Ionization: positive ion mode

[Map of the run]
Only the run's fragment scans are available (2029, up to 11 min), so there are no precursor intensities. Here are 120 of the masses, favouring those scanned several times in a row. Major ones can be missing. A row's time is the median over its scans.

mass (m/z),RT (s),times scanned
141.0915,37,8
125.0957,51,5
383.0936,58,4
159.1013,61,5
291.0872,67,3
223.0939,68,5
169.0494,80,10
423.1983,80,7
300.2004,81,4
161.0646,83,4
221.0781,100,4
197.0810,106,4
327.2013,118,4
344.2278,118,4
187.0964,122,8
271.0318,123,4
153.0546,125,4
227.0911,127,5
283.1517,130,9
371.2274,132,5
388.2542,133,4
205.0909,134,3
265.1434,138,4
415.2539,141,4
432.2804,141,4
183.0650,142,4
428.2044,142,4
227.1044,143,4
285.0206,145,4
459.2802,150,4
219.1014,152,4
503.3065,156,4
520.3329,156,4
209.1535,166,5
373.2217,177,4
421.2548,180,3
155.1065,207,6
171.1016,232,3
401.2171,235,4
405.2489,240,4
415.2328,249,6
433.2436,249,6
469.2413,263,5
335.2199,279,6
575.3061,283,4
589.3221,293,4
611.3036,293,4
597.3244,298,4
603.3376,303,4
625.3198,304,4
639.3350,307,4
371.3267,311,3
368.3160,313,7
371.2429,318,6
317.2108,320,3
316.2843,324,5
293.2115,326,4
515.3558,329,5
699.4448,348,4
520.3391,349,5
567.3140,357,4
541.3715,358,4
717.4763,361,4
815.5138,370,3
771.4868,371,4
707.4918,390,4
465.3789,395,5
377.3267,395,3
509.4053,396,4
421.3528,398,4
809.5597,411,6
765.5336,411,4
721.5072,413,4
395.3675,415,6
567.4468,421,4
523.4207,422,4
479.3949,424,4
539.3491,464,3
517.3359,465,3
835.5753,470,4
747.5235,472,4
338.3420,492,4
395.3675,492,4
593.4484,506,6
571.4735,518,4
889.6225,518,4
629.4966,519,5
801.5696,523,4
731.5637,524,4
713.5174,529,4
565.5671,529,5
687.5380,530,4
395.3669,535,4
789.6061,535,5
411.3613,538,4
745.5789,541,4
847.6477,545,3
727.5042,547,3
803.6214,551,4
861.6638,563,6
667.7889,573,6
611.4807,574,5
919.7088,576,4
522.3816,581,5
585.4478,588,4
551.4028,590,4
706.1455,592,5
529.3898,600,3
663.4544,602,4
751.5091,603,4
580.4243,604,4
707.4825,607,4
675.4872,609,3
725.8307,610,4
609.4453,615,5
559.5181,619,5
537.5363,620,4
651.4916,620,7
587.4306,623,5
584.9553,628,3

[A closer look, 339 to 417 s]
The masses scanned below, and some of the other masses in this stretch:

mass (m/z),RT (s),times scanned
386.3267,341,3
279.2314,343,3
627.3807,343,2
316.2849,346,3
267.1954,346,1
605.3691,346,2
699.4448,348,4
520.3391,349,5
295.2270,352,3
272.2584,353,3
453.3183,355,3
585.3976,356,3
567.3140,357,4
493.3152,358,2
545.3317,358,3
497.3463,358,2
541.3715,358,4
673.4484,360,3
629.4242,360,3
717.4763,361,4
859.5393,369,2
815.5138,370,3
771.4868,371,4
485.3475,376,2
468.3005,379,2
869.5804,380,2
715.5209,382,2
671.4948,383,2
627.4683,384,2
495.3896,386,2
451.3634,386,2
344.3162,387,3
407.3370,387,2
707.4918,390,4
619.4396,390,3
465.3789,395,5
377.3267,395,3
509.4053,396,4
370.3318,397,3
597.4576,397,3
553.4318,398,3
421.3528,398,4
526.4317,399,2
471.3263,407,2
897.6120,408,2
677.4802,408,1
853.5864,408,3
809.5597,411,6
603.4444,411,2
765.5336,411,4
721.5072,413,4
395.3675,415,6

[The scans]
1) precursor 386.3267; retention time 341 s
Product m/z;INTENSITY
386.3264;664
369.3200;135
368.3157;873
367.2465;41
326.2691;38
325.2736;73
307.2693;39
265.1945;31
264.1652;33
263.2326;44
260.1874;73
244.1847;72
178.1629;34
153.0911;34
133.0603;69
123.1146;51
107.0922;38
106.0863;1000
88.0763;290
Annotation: The ion is C22H44NO4+. Class: Fatty Acyls.
Peak formulas, by exact mass: 88.0763 C4H10NO+; 106.0863 C4H12NO2+; 325.2736 C20H37O3+ loss of C2H7NO; 368.3157 C22H42NO3+ loss of H2O; 386.3264 C22H44NO4+ precursor

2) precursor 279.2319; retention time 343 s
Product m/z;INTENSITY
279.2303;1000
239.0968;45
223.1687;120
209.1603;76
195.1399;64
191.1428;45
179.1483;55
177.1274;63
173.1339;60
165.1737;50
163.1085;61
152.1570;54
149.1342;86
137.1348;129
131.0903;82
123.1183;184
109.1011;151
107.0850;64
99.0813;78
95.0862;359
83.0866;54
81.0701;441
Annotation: The ion is C18H31O2+.
Peak formulas, by exact mass: 81.0701 C6H9+; 95.0862 C7H11+; 99.0813 C6H11O+; 107.0850 C8H11+; 109.1011 C8H13+; 177.1274 C12H17O+; 191.1428 C13H19O+ loss of C5H12O; 223.1687 C14H23O2+ loss of C4H8; 279.2303 C18H31O2+ precursor

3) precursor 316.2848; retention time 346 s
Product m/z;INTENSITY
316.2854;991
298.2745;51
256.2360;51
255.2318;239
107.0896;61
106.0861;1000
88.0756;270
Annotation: The ion is C18H38NO3+. Class: Fatty Acyls.
Peak formulas, by exact mass: 88.0756 C4H10NO+; 106.0861 C4H12NO2+; 255.2318 C16H31O2+ loss of C2H7NO; 298.2745 C18H36NO2+ loss of H2O; 316.2854 C18H38NO3+ precursor

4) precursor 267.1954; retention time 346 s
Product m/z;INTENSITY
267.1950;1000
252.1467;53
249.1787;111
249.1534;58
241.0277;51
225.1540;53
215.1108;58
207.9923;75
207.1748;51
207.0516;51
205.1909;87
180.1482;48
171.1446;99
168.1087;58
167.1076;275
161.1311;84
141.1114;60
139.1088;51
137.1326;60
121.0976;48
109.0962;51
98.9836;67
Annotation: Best ion formula, uncertain: C16H27O3+. Another ion of the same compound would help confirm this.

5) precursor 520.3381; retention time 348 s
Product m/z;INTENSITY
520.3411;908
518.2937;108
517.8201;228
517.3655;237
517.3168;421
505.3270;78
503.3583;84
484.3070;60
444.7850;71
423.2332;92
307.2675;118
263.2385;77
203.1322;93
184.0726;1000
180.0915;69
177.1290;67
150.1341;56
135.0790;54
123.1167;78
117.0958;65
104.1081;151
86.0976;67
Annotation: [M+H]+ of LPC 18:2, C26H50NO7P (rule-based lipid annotation).
Peak formulas, by exact mass: 123.1167 C9H15+; 184.0726 C5H15NO4P+; 520.3411 C26H51NO7P+ precursor

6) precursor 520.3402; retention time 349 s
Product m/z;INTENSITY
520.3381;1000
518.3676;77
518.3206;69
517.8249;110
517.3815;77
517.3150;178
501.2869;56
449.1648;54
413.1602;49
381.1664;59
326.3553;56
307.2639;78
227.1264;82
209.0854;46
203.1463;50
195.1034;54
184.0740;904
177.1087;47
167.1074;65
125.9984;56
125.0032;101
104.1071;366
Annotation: Lipid: LPC 18:2 (C26H50NO7P, [M+H]+).
Peak formulas, by exact mass: 104.1071 C5H14NO+; 167.1074 C10H15O2+; 184.0740 C5H15NO4P+; 520.3381 C26H51NO7P+ precursor

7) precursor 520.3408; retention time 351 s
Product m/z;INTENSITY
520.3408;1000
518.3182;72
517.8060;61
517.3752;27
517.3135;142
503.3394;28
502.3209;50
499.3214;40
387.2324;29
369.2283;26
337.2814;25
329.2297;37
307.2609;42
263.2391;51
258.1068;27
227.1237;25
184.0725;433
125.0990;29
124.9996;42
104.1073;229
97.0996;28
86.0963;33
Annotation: Fragments are those of a lysophosphatidylcholine. Mass fits LPC 18:2, C26H50NO7P, as [M+H]+. Double-bond position and branching are not determined.
Peak formulas, by exact mass: 86.0963 C5H12N+; 104.1073 C5H14NO+; 124.9996 C2H6O4P+; 184.0725 C5H15NO4P+; 520.3408 C26H51NO7P+ precursor

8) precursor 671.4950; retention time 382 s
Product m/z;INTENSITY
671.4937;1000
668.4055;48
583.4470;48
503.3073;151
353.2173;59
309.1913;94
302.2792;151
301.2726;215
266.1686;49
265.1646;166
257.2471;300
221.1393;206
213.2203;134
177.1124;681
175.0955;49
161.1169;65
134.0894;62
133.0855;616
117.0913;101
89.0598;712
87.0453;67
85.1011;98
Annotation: C34H71O12+; most likely C34H70O12 as [M+H]+. No structure assigned. Class: Organooxygen compounds.
Peak formulas, by exact mass: 85.1011 C6H13+; 89.0598 C4H9O2+; 117.0913 C6H13O2+; 133.0855 C6H13O3+; 161.1169 C8H17O3+; 175.0955 C8H15O4+; 177.1124 C8H17O4+; 213.2203 C14H29O+; 257.2471 C16H33O2+; 265.1646 C12H25O6+; 301.2726 C18H37O3+; 309.1913 C14H29O7+; 353.2173 C16H33O8+; 671.4937 C34H71O12+ precursor
Structure candidates for C34H70O12 [M+H]+, most likely first: 45% CCCCCCCCCCCCOCCOCCOCCOCCOCCOCCOCCOCCOCCOCCOCCO; 55% other

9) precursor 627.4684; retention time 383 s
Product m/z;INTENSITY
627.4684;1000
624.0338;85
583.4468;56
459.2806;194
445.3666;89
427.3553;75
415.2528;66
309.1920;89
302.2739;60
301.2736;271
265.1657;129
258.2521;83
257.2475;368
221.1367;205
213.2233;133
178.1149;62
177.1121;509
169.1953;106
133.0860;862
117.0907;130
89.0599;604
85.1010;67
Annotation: C32H67O11+; most likely C32H66O11 as [M+H]+. No structure assigned. Class: Organooxygen compounds.
Peak formulas, by exact mass: 85.1010 C6H13+; 89.0599 C4H9O2+; 117.0907 C6H13O2+; 133.0860 C6H13O3+; 169.1953 C12H25+; 177.1121 C8H17O4+; 257.2475 C16H33O2+; 301.2736 C18H37O3+; 415.2528 C18H39O10+; 459.2806 C20H43O11+; 627.4684 C32H67O11+ precursor
Structure candidates for C32H66O11 [M+H]+, most likely first: 46% CCCCCCCCCCCCOCCOCCOCCOCCOCCOCCOCCOCCOCCOCCO; 54% other

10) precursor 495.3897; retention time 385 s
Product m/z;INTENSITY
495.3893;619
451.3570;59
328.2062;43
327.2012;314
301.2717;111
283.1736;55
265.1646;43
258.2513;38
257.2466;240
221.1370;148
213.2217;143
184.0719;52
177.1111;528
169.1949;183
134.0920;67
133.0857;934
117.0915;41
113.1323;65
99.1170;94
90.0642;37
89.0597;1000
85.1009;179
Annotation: C26H55O8+; most likely C26H54O8 as [M+H]+. No structure assigned. Class: Organooxygen compounds.
Peak formulas, by exact mass: 85.1009 C6H13+; 89.0597 C4H9O2+; 99.1170 C7H15+; 113.1323 C8H17+; 117.0915 C6H13O2+; 133.0857 C6H13O3+; 169.1949 C12H25+; 177.1111 C8H17O4+; 213.2217 C14H29O+; 257.2466 C16H33O2+; 265.1646 C12H25O6+; 327.2012 C14H31O8+; 495.3893 C26H55O8+ precursor
Structure candidates for C26H54O8 [M+H]+, most likely first: 48% Dodecylheptaglycol, CCCCCCCCCCCCOCCOCCOCCOCCOCCOCCOCCO; 52% other

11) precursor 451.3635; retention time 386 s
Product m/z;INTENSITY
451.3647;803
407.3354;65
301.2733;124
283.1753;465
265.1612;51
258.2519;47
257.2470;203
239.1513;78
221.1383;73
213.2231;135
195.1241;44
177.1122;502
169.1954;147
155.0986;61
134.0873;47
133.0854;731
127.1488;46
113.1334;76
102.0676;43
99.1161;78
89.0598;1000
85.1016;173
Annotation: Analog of Laureth-5 (CCCCCCCCCCCCOCCOCCOCCOCCOCCO); mass difference +44.0262, +C2H4O. So [M+H]+ of C24H50O7. Treat the relationship as a lead only.
Peak formulas, by exact mass: 85.1016 C6H13+; 99.1161 C7H15+; 113.1334 C8H17+; 127.1488 C9H19+; 169.1954 C12H25+; 283.1753 C12H27O7+; 407.3354 C22H47O6+ loss of C2H4O; 451.3647 C24H51O7+ precursor

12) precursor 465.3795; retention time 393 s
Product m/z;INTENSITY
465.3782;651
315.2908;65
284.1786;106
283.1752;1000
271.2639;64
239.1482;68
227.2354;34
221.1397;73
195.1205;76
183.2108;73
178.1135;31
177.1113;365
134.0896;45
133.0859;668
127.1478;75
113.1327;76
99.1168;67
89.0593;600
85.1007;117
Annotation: C25H53O7+; most likely C25H52O7 as [M+H]+. No structure assigned.
Peak formulas, by exact mass: 85.1007 C6H13+; 99.1168 C7H15+; 113.1327 C8H17+; 127.1478 C9H19+; 183.2108 C13H27+; 239.1482 C10H23O6+; 271.2639 C17H35O2+; 283.1752 C12H27O7+; 465.3782 C25H53O7+ precursor
Structure candidates for C25H52O7 [M+H]+, most likely first: 34% CCCCCCCCCCCCCOCCOCCOCCOCCOCCOCCO; 13% CC(C)CCCCCCCCCCOCCOCCOCCOCCOCCOCCO; 53% other

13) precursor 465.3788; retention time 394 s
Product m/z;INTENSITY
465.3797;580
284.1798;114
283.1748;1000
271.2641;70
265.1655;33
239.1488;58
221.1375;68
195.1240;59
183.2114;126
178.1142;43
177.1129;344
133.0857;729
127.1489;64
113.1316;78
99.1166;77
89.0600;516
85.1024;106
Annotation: C25H53O7+; most likely C25H52O7 as [M+H]+. No structure assigned.
Peak formulas, by exact mass: 99.1166 C7H15+; 113.1316 C8H17+; 127.1489 C9H19+; 183.2114 C13H27+; 239.1488 C10H23O6+; 283.1748 C12H27O7+; 465.3797 C25H53O7+ precursor
Structure candidates for C25H52O7 [M+H]+, most likely first: 34% CCCCCCCCCCCCCOCCOCCOCCOCCOCCOCCO; 13% CC(C)CCCCCCCCCCOCCOCCOCCOCCOCCOCCO; 53% other

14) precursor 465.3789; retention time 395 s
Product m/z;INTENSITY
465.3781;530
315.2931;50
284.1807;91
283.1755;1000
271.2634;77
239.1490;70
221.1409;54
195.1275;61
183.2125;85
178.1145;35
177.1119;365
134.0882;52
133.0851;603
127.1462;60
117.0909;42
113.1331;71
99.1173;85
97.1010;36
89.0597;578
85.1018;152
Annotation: C25H53O7+; most likely C25H52O7 as [M+H]+. No structure assigned.
Peak formulas, by exact mass: 85.1018 C6H13+; 99.1173 C7H15+; 113.1331 C8H17+; 117.0909 C6H13O2+; 239.1490 C10H23O6+; 271.2634 C17H35O2+; 283.1755 C12H27O7+; 465.3781 C25H53O7+ precursor
Structure candidates for C25H52O7 [M+H]+, most likely first: 34% CCCCCCCCCCCCCOCCOCCOCCOCCOCCOCCO; 13% CC(C)CCCCCCCCCCOCCOCCOCCOCCOCCOCCO; 53% other

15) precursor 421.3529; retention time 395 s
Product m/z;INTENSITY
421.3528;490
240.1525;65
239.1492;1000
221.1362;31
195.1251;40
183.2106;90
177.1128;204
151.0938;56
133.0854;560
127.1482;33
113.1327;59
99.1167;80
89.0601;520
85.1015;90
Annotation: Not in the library, but it fragments like Laureth-5 (CCCCCCCCCCCCOCCOCCOCCOCCOCCO) offset by +14.0157 = +CH2. So [M+H]+ of C23H48O6. Probably one more CH2 (methylated form or homolog); the site is not known.
Peak formulas, by exact mass: 85.1015 C6H13+; 99.1167 C7H15+; 113.1327 C8H17+; 127.1482 C9H19+; 183.2106 C13H27+; 239.1492 C10H23O6+; 421.3528 C23H49O6+ precursor

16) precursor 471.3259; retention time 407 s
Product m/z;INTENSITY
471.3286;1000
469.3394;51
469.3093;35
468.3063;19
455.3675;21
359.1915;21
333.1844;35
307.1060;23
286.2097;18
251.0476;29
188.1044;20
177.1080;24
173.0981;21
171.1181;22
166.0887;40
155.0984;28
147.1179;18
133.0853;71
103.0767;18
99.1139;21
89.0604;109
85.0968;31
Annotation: Small ions: 133.0853 C6H13O3+.

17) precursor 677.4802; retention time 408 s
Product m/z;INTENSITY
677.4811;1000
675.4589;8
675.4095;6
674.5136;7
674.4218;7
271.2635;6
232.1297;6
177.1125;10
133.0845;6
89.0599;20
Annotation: C34H70NaO11+; most likely C34H70O11 as [M+Na]+. No structure assigned. Class: Organooxygen compounds. Another ion of the same compound would help confirm this.
Peak formulas, by exact mass: 89.0599 C4H9O2+; 177.1125 C8H17O4+; 271.2635 C17H35O2+; 677.4811 C34H70NaO11+ precursor

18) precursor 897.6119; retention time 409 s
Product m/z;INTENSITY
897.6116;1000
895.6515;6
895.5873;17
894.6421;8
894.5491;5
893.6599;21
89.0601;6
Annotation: Best ion formula, uncertain: C44H90NaO16+. Another ion of the same compound would help confirm this.

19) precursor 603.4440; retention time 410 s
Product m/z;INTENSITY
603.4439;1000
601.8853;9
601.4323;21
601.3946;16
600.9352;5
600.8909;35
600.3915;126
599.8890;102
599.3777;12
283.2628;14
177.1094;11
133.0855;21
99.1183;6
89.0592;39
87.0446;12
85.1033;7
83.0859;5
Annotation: Small ions: 133.0855 C6H13O3+, 89.0592 C4H9O2+.

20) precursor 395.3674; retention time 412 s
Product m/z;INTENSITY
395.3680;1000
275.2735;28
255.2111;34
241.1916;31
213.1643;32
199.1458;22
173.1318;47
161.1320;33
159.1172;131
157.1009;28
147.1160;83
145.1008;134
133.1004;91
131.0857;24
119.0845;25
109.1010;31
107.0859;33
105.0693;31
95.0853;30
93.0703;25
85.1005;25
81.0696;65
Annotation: Best ion formula, uncertain: C29H47+. Class: Steroids and steroid derivatives.
Peak formulas, by exact mass: 81.0696 C6H9+; 85.1005 C6H13+; 93.0703 C7H9+; 95.0853 C7H11+; 105.0693 C8H9+; 107.0859 C8H11+; 109.1010 C8H13+; 119.0845 C9H11+; 131.0857 C10H11+; 133.1004 C10H13+; 145.1008 C11H13+; 147.1160 C11H15+; 157.1009 C12H13+; 159.1172 C12H15+; 161.1320 C12H17+; 173.1318 C13H17+; 213.1643 C16H21+; 255.2111 C19H27+; 275.2735 C20H35+; 395.3680 C29H47+ precursor
Structure candidates, most likely first: 19% Ikshusterol, CCC(CCC(C)C1CCC2C3C(O)C=C4CC(O)CCC4(C)C3CCC12C)C(C)C as [M+H-2H2O]+; 4% Stigmast-4-ene-3,6-diol, CCC(CCC(C)C1CCC2C3CC(O)C4=CC(O)CCC4(C)C3CCC12C)C(C)C as [M+H-2H2O]+; 4% CCC(CCC(C)C1CCC2C3C=CC4=CC=CCC4(C)C3CCC12C)C(C)C as [M+H]+; 73% other

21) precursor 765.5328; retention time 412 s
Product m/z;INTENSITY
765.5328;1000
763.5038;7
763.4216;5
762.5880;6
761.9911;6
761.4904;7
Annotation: Best ion formula, uncertain: C38H78NaO13+. Another ion of the same compound would help confirm this.

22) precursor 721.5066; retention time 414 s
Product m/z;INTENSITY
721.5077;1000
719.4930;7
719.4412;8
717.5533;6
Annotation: Best ion formula, uncertain: C36H74NaO12+. Another ion of the same compound would help confirm this.

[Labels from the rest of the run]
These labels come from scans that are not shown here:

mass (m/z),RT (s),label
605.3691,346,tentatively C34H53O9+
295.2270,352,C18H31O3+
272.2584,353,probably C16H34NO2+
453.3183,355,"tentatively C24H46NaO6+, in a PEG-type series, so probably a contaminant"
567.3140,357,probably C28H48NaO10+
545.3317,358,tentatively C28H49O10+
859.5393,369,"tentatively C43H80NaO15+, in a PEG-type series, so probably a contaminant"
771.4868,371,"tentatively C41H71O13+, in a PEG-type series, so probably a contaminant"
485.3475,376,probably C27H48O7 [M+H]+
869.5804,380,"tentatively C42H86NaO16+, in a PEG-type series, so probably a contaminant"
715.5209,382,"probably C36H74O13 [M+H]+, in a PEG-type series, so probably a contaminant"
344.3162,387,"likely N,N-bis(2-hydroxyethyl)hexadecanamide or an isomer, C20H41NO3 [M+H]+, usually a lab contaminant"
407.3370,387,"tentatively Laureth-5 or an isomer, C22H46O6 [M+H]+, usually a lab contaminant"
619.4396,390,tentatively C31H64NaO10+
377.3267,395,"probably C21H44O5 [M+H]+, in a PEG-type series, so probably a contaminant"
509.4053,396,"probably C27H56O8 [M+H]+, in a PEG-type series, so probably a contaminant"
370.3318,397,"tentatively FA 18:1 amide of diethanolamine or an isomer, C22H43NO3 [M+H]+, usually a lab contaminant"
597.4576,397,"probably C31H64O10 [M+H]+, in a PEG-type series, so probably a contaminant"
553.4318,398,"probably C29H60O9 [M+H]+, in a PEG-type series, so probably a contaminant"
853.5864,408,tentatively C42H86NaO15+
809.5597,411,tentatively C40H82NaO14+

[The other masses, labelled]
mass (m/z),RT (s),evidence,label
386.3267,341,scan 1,C22H44NO4+
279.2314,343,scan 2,C18H31O2+
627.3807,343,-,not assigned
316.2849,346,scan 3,C18H38NO3+
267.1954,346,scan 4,tentatively C16H27O3+
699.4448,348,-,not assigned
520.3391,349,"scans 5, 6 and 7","LPC 18:2, C26H50NO7P [M+H]+"
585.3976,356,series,"likely an ethoxylated polymer, in a series 44.026 Da apart in neutral mass"
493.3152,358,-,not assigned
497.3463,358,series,"likely an ethoxylated polymer, in a series 44.026 Da apart in neutral mass"
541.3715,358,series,"likely an ethoxylated polymer, in a series 44.026 Da apart in neutral mass"
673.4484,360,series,"likely an ethoxylated polymer, in a series 44.026 Da apart in neutral mass"
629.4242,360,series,"likely an ethoxylated polymer, in a series 44.026 Da apart in neutral mass"
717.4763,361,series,"likely an ethoxylated polymer, in a series 44.026 Da apart in neutral mass"
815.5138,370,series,"likely an ethoxylated polymer, in a series 44.026 Da apart in neutral mass"
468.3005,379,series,"likely an ethoxylated polymer, in a series 44.026 Da apart in neutral mass"
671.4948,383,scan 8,"probably C34H70O12 [M+H]+, in a PEG-type series, so probably a contaminant"
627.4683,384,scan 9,"probably C32H66O11 [M+H]+, in a PEG-type series, so probably a contaminant"
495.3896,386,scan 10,"probably C26H54O8 [M+H]+, in a PEG-type series, so probably a contaminant"
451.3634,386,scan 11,"probably C24H50O7 [M+H]+, in a PEG-type series, so probably a contaminant"
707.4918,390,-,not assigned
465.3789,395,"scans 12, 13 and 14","probably C25H52O7 [M+H]+, in a PEG-type series, so probably a contaminant"
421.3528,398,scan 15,"probably C23H48O6 [M+H]+, in a PEG-type series, so probably a contaminant"
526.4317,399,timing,"probably [M+NH4]+ of the molecule that gives 509.4053 (C27H56O8), in a PEG-type series, so probably a contaminant"
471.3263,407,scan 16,not assigned
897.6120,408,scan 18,tentatively C44H90NaO16+
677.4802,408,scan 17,probably C34H70O11 [M+Na]+
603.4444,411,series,"likely an ethoxylated polymer, in a series 44.026 Da apart in neutral mass"
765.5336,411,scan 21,tentatively C38H78NaO13+
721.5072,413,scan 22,tentatively C36H74NaO12+
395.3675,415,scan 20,tentatively C29H47+

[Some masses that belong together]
- At 396 s, 2 masses probably come from one molecule, C27H56O8, in a PEG-type series, so probably a contaminant: 509.4053 [M+H]+ and 526.4317 [M+NH4]+.